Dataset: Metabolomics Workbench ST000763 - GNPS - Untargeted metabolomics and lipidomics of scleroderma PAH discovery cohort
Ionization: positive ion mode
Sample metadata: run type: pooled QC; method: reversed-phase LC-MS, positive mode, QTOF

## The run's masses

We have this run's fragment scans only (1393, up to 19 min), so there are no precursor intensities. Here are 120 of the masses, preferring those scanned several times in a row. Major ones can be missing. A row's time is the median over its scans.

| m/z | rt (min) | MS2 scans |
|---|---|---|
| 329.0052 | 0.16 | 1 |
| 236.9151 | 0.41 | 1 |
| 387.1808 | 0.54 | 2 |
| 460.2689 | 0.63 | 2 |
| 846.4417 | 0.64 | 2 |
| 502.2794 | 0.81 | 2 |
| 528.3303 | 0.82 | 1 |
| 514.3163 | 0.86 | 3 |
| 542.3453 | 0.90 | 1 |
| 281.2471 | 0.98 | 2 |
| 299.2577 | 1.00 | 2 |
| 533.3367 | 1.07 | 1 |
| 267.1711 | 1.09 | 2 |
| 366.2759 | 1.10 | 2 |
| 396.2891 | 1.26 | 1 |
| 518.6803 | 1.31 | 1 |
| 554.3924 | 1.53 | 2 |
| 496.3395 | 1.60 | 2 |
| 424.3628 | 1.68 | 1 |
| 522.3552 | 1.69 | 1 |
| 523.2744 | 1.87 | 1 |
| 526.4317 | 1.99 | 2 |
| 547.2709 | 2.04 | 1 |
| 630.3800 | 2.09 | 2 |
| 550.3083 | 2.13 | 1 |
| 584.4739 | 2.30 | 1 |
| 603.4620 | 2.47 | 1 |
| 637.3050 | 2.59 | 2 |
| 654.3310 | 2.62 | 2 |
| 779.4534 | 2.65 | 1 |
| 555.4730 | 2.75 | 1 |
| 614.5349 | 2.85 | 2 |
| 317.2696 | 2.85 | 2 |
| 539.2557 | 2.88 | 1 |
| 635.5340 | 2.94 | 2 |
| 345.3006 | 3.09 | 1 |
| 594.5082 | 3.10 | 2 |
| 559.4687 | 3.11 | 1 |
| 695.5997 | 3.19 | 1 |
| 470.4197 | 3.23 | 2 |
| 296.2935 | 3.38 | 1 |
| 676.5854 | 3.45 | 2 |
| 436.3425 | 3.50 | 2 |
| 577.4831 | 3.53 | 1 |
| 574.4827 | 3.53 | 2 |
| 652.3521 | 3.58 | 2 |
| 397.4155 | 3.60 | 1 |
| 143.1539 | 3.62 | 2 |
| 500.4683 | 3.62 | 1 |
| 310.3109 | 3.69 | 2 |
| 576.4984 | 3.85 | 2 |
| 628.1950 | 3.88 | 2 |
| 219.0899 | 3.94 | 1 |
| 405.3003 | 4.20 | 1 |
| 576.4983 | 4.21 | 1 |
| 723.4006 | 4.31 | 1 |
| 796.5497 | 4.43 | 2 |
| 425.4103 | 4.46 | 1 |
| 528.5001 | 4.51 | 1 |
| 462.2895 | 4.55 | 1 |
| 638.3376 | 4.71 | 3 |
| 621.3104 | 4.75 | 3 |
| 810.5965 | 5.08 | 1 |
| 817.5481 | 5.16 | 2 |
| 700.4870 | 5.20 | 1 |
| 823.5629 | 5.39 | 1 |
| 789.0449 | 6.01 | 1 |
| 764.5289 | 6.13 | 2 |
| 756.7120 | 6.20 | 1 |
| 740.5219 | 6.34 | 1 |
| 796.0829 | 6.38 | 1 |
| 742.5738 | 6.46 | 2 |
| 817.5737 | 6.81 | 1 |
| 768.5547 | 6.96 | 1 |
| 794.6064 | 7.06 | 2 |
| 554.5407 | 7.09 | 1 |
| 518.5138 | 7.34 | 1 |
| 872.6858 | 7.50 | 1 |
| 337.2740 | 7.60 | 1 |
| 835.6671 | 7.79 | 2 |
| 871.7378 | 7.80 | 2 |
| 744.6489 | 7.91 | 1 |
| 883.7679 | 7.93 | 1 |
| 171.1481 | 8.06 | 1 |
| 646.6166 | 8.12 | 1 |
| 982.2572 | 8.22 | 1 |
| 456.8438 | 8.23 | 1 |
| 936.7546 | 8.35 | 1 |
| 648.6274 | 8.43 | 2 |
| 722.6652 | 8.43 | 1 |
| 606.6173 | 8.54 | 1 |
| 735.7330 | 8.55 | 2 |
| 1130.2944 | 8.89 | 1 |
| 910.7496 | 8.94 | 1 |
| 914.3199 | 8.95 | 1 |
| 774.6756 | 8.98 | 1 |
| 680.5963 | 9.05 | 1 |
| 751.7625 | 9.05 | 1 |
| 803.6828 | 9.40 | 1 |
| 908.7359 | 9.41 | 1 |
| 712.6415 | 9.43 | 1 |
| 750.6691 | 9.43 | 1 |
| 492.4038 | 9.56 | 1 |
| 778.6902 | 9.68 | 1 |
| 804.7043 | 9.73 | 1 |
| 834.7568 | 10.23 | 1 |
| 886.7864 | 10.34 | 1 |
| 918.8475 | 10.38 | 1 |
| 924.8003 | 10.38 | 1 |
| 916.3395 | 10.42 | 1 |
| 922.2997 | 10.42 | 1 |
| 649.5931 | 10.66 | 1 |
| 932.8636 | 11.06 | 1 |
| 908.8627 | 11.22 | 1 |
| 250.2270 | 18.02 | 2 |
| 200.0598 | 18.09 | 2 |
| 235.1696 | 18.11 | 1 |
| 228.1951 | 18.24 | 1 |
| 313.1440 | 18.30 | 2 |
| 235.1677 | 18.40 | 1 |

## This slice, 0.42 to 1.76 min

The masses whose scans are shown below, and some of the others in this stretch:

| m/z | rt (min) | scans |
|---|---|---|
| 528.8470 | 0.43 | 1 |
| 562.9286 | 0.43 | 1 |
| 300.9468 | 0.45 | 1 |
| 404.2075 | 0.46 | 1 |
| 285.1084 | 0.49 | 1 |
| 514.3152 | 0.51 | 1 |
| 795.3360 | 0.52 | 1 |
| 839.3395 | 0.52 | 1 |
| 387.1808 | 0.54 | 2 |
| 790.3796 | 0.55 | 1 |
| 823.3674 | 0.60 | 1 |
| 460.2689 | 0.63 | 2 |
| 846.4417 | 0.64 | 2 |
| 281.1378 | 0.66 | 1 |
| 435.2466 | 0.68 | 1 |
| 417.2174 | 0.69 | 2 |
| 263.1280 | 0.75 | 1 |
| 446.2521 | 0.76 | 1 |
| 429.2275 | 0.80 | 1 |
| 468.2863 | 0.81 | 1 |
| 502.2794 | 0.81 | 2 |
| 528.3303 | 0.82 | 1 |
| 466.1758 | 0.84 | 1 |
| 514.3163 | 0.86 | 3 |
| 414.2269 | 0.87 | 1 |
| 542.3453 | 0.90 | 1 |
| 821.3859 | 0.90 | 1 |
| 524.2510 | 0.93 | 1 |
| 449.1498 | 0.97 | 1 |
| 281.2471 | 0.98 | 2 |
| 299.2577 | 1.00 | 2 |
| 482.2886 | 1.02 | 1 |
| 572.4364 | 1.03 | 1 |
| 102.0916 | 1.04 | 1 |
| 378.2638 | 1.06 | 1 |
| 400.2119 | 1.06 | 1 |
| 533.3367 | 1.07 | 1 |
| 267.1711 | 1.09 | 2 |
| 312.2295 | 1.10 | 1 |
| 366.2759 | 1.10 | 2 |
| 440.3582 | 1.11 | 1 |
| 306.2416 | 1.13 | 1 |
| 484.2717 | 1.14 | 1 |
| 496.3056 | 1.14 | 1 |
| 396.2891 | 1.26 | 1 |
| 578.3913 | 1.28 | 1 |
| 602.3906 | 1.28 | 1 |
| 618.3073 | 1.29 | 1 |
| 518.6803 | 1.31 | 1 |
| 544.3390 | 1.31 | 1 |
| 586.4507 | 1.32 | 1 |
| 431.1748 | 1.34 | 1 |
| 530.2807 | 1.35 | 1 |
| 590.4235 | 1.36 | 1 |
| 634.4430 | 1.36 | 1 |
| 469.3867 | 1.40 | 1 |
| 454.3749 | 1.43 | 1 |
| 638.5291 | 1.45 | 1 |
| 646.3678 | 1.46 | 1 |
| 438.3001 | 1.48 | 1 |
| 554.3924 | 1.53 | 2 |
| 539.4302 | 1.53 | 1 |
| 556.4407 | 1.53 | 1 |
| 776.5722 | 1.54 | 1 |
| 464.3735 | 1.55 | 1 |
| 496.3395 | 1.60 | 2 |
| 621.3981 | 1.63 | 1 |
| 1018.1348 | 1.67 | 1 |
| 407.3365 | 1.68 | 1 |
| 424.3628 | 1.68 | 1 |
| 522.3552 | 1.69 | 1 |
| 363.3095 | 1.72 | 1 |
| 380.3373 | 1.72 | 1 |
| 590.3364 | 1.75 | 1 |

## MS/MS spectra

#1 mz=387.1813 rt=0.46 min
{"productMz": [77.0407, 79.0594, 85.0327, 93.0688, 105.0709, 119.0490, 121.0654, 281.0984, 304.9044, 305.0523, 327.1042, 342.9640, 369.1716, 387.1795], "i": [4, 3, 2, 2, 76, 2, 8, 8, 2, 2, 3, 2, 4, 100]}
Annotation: Ion C22H27O6+, likely [M+H]+ of C22H26O6; structure open. A better scan would help confirm this.
Ranked candidates for C22H26O6 [M+H]+: Cc1ccc(C2OC3COC(c4ccc(C)cc4)OC3C(C(O)CO)O2)cc1 (43%); Cc1ccc(COC2OC3COC(c4ccc(C)cc4)OC3C(O)C2O)cc1 (3%); not listed (54%)

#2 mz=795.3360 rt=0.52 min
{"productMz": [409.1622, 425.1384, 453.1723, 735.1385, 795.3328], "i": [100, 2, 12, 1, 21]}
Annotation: Elutes with scan 1, and the two masses fit one molecule, C22H26O6, as [M+H]+ there and [2M+Na]+ here. The ion is then C44H52NaO12+.

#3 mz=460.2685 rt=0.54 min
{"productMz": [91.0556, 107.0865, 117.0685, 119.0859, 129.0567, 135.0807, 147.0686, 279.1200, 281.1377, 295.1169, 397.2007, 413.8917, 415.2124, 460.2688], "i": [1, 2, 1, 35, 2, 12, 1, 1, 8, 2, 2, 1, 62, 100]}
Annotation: Precursor loses C2H7N to 415.2124. Ion formula probably C26H38NO6+.

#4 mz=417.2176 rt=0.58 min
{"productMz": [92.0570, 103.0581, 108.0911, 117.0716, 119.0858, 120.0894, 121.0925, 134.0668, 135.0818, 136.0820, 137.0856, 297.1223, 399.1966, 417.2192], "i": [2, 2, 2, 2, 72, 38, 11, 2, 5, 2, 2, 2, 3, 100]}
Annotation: By mass alone: 135.0818 C9H11O+, 119.0858 C9H11+. No confident formula. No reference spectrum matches.

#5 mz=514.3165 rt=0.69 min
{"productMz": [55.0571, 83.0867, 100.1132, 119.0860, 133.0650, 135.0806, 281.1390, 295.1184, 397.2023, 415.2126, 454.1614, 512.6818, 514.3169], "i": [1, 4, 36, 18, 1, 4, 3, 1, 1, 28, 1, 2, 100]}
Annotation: By mass alone: 119.0860 C9H11+, 100.1132 C6H14N+, 83.0867 C6H11+. Formula candidates: C30H44NO6+ 0.81. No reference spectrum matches.

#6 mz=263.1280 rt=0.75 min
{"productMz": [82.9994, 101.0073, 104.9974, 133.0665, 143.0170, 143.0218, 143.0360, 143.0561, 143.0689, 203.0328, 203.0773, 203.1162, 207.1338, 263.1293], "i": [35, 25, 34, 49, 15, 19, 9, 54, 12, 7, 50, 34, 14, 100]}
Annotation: Ion formula probably C15H19O4+. A better scan would help confirm this. Much of the strong signal is not assigned to this ion.

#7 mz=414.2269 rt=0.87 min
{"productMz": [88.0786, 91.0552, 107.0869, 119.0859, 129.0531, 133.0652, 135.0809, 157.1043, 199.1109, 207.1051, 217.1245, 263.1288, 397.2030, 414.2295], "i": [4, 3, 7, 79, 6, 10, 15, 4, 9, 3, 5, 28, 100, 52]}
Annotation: Ion formula C24H32NO5+; adduct and structure open.

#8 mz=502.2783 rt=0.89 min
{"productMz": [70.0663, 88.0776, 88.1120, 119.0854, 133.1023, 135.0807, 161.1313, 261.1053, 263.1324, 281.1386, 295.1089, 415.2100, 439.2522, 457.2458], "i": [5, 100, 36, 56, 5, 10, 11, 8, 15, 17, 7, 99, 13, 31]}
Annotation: By mass alone: 119.0854 C9H11+, 88.1120 C5H14N+, 70.0663 C4H8N+. No confident formula. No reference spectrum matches.

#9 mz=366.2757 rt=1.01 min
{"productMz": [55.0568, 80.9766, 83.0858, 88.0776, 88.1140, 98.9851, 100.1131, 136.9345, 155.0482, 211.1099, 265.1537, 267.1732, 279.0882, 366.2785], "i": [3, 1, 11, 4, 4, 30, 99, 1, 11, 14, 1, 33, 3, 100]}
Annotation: Ion formula probably C18H41NO4P+. Class: Organic phosphoric acids and derivatives.

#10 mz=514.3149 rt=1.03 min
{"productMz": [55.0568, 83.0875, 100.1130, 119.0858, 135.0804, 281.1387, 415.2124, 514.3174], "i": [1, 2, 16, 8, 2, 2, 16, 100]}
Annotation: By mass alone: 119.0858 C9H11+, 100.1130 C6H14N+. Formula candidates: C30H44NO6+ 0.57; C23H49NO9P+ 0.17. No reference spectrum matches.

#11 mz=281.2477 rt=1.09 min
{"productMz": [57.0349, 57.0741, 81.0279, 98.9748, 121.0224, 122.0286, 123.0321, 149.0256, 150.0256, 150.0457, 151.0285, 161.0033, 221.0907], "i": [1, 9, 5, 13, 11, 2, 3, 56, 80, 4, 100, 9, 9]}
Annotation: Ion formula probably C18H33O2+. A better scan would help confirm this. Much of the strong signal is not assigned to this ion.

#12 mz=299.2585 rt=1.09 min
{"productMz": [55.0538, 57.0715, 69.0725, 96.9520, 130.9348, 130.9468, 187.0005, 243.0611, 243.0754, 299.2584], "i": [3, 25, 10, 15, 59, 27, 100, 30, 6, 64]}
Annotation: Ion formula C18H35O3+; adduct and structure open. A better scan would help confirm this. Much of the strong signal is not assigned to this ion.

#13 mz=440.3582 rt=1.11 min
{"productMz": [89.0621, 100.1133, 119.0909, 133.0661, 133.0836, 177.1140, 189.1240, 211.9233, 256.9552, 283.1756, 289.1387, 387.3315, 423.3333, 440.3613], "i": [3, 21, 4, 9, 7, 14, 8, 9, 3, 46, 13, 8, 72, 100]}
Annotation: Ion formula C22H50NO7+; adduct and structure open. Class: Organooxygen compounds.

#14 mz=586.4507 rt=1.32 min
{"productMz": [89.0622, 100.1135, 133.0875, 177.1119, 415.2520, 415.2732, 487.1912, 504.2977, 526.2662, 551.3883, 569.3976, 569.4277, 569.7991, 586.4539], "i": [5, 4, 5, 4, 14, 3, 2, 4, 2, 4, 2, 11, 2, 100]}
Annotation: Precursor loses NH3 to 569.4277. Ion formula C29H64NO10+; adduct and structure open. A better scan would help confirm this.

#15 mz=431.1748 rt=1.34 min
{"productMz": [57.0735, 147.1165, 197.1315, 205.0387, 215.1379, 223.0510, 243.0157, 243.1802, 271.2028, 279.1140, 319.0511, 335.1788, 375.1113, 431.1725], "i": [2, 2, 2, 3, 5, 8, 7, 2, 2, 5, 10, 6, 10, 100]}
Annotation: By mass alone: 147.1165 C11H15+. No confident formula. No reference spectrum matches.

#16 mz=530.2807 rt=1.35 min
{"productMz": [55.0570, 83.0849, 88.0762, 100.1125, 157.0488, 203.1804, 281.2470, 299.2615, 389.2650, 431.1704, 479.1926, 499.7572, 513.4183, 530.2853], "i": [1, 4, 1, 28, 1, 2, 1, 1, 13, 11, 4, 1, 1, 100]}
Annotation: Precursor loses C2H8NO4P to 389.2650. By mass alone: 100.1125 C6H14N+. No confident formula. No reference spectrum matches.

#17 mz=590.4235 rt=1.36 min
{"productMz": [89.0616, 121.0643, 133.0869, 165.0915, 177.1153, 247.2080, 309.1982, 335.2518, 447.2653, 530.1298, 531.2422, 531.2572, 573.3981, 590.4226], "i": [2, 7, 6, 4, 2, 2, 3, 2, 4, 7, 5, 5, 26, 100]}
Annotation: Precursor loses NH3 to 573.3981. By mass alone: 133.0869 C6H13O3+. No confident formula. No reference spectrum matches.

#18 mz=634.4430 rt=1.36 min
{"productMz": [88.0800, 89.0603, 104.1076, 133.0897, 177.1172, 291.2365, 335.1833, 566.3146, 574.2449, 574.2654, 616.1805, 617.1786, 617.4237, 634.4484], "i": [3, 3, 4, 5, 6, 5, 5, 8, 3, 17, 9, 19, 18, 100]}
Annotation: By mass alone: 104.1076 C5H14NO+, 89.0603 C4H9O2+. No confident formula. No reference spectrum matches.

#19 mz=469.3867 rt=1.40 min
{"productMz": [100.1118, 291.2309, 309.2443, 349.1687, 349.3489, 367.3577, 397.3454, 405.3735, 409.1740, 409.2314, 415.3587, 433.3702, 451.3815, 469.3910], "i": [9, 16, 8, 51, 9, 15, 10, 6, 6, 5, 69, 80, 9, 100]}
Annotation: Ion C28H53O5+, likely [M+H]+ of C28H52O5; structure open.

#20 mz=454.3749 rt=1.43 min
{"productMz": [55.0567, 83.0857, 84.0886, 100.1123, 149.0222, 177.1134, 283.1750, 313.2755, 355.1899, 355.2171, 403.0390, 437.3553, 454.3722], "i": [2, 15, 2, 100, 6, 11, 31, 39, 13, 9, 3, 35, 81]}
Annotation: Ion formula probably C23H52NO7+. A better scan would help confirm this.

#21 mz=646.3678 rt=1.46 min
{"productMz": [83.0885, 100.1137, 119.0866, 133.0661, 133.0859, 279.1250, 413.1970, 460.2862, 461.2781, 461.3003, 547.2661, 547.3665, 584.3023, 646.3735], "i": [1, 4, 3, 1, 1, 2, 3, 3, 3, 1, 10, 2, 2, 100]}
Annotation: By mass alone: 119.0866 C9H11+. No confident formula. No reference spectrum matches.

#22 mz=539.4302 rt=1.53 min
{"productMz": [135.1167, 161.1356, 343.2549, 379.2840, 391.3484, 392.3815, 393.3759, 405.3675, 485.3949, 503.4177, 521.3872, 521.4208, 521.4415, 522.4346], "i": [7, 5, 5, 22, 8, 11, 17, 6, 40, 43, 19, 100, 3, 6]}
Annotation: Precursor loses H2O to 521.4208, C6H10O4 to 393.3759. Ion formula probably C32H59O6+.
Ranked candidates for C32H58O6 [M+H]+: 13,20-dioxodotriacontanedioic acid, O=C(O)CCCCCCCCCCCC(=O)CCCCCCC(=O)CCCCCCCCCCCC(=O)O (13%); not listed (87%)

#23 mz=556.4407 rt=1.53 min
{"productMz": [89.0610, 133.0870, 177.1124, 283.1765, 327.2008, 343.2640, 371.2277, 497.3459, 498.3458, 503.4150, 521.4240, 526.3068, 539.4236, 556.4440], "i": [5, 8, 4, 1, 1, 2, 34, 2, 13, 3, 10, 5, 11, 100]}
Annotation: Tentatively Octaethylene glycol monododecyl ether, CCCCCCCCCCCCOCCOCCOCCOCCOCCOCCOCCOCCO or a related isomer (C28H58O9, [M+NH4]+). Class: Organooxygen compounds.

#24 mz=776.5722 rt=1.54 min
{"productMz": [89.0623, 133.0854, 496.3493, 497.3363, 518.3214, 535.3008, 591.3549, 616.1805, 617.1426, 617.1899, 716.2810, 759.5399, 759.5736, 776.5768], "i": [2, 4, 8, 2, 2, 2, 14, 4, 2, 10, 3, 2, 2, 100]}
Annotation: Ion formula probably C38H82NO14+. The call may need more than this one scan.

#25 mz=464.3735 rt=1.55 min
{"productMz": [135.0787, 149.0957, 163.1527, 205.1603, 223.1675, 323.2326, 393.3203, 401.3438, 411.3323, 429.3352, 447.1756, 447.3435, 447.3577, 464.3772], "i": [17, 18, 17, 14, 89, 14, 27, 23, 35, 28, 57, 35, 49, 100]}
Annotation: Ion formula C28H50NO4+; adduct and structure open. A better scan would help confirm this.

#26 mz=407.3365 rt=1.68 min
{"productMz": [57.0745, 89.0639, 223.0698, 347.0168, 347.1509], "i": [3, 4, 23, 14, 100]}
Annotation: Ion formula probably C22H47O6+. A better scan would help confirm this. Much of the strong signal is not assigned to this ion.

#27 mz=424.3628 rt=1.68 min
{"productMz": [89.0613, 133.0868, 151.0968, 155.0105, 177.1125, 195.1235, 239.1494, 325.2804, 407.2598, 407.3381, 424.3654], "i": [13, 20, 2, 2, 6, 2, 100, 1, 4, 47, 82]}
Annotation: Precursor loses NH3 to 407.3381. [M+NH4]+ of C22H46O6; probably Laureth-5, CCCCCCCCCCCCOCCOCCOCCOCCOCCO or a near isomer.

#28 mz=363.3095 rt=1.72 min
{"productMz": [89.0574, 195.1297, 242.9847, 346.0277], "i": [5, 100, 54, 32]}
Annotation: Ion formula C20H43O5+; adduct and structure open. A better scan would help confirm this.

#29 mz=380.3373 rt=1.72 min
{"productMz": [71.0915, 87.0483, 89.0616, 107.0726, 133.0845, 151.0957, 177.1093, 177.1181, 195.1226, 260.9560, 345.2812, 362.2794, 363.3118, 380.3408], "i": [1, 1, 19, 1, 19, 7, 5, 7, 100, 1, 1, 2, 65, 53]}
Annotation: Ion formula C20H46NO5+; adduct and structure open. This ion alone may not settle the call.

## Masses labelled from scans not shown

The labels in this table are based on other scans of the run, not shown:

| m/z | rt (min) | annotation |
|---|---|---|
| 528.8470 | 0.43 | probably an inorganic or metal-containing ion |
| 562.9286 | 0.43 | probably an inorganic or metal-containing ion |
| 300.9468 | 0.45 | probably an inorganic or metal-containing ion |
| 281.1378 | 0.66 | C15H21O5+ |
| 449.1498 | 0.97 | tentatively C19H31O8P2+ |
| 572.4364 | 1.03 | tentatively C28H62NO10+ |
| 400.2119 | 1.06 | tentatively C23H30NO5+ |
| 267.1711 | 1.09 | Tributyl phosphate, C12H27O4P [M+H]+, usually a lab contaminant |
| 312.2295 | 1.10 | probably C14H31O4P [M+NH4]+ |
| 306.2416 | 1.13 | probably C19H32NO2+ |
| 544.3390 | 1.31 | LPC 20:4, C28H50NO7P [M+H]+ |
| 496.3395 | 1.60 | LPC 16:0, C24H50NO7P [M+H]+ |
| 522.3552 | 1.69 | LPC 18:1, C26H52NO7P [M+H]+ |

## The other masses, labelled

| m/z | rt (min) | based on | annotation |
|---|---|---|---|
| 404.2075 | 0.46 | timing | probably [M+NH4]+ of the molecule that gives 387.1808 (C22H26O6) |
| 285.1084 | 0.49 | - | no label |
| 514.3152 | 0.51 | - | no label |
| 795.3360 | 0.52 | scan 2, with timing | probably [2M+Na]+ of the molecule that gives 387.1808 (C22H26O6) |
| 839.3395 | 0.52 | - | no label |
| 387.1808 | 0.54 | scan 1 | probably C22H26O6 [M+H]+ |
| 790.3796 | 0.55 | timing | probably [2M+NH4]+ of the molecule that gives 387.1808 (C22H26O6) |
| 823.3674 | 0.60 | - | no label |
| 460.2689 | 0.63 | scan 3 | tentatively C26H38NO6+ |
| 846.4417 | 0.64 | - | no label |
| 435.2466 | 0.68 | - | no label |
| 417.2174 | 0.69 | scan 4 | no label |
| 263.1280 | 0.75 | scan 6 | tentatively C15H19O4+ (the spectrum may be mixed) |
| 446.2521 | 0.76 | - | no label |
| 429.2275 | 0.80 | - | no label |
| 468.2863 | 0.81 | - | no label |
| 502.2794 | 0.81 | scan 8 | no label |
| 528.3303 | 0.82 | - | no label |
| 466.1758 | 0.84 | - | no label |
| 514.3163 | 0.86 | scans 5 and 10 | no label |
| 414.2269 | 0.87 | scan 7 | C24H32NO5+ |
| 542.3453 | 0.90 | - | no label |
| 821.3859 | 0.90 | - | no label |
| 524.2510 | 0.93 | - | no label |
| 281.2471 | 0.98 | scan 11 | tentatively C18H33O2+ (the spectrum may be mixed) |
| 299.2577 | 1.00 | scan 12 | probably C18H35O3+ (the spectrum may be mixed) |
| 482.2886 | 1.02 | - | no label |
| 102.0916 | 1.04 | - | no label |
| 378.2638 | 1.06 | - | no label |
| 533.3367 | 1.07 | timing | probably [2M+H]+ of the molecule that gives 267.1711 (Tributyl phosphate), usually a lab contaminant |
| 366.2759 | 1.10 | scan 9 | tentatively C18H41NO4P+ |
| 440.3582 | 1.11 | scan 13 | C22H50NO7+ |
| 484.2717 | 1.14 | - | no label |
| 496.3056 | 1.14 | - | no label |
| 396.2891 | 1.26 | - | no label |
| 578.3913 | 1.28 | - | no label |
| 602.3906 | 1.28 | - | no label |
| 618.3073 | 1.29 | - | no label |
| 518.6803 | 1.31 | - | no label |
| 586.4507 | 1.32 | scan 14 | probably C29H64NO10+ |
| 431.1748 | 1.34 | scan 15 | no label |
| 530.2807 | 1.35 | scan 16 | no label |
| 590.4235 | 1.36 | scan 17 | no label |
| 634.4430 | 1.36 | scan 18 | no label |
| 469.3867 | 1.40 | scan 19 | probably C28H52O5 [M+H]+ |
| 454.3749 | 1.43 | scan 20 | tentatively C23H52NO7+ |
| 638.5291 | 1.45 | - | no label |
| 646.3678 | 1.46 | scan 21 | no label |
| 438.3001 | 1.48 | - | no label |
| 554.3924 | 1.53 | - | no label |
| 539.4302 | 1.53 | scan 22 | tentatively C32H59O6+ |
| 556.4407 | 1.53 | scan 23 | tentatively Octaethylene glycol monododecyl ether or an isomer, C28H58O9 [M+NH4]+, usually a lab contaminant |
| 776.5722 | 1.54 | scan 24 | tentatively C38H82NO14+ |
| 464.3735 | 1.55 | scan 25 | probably C28H50NO4+ |
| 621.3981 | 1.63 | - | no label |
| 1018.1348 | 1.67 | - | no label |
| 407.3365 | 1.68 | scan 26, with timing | probably [M+H]+ of the molecule that gives 424.3628 (likely Laureth-5 or an isomer), usually a lab contaminant |
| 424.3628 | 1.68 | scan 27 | likely Laureth-5 or an isomer, C22H46O6 [M+NH4]+, usually a lab contaminant |
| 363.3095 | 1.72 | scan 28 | probably C20H43O5+ |
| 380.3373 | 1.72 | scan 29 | probably C20H46NO5+, in a PEG-type series, so probably a contaminant |
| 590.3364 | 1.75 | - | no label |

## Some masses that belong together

- At 0.54 min, 4 masses probably come from one molecule, C22H26O6: 387.1808 [M+H]+, 404.2075 [M+NH4]+, 795.3360 [2M+Na]+ and 790.3796 [2M+NH4]+.
- At 1.09 min, 2 masses probably come from one molecule, Tributyl phosphate (C12H27O4P), usually a lab contaminant: 267.1711 [M+H]+ and 533.3367 [2M+H]+.
- At 1.68 min, 2 masses probably come from one molecule, likely Laureth-5 or an isomer (C22H46O6), usually a lab contaminant: 424.3628 [M+NH4]+ and 407.3365 [M+H]+.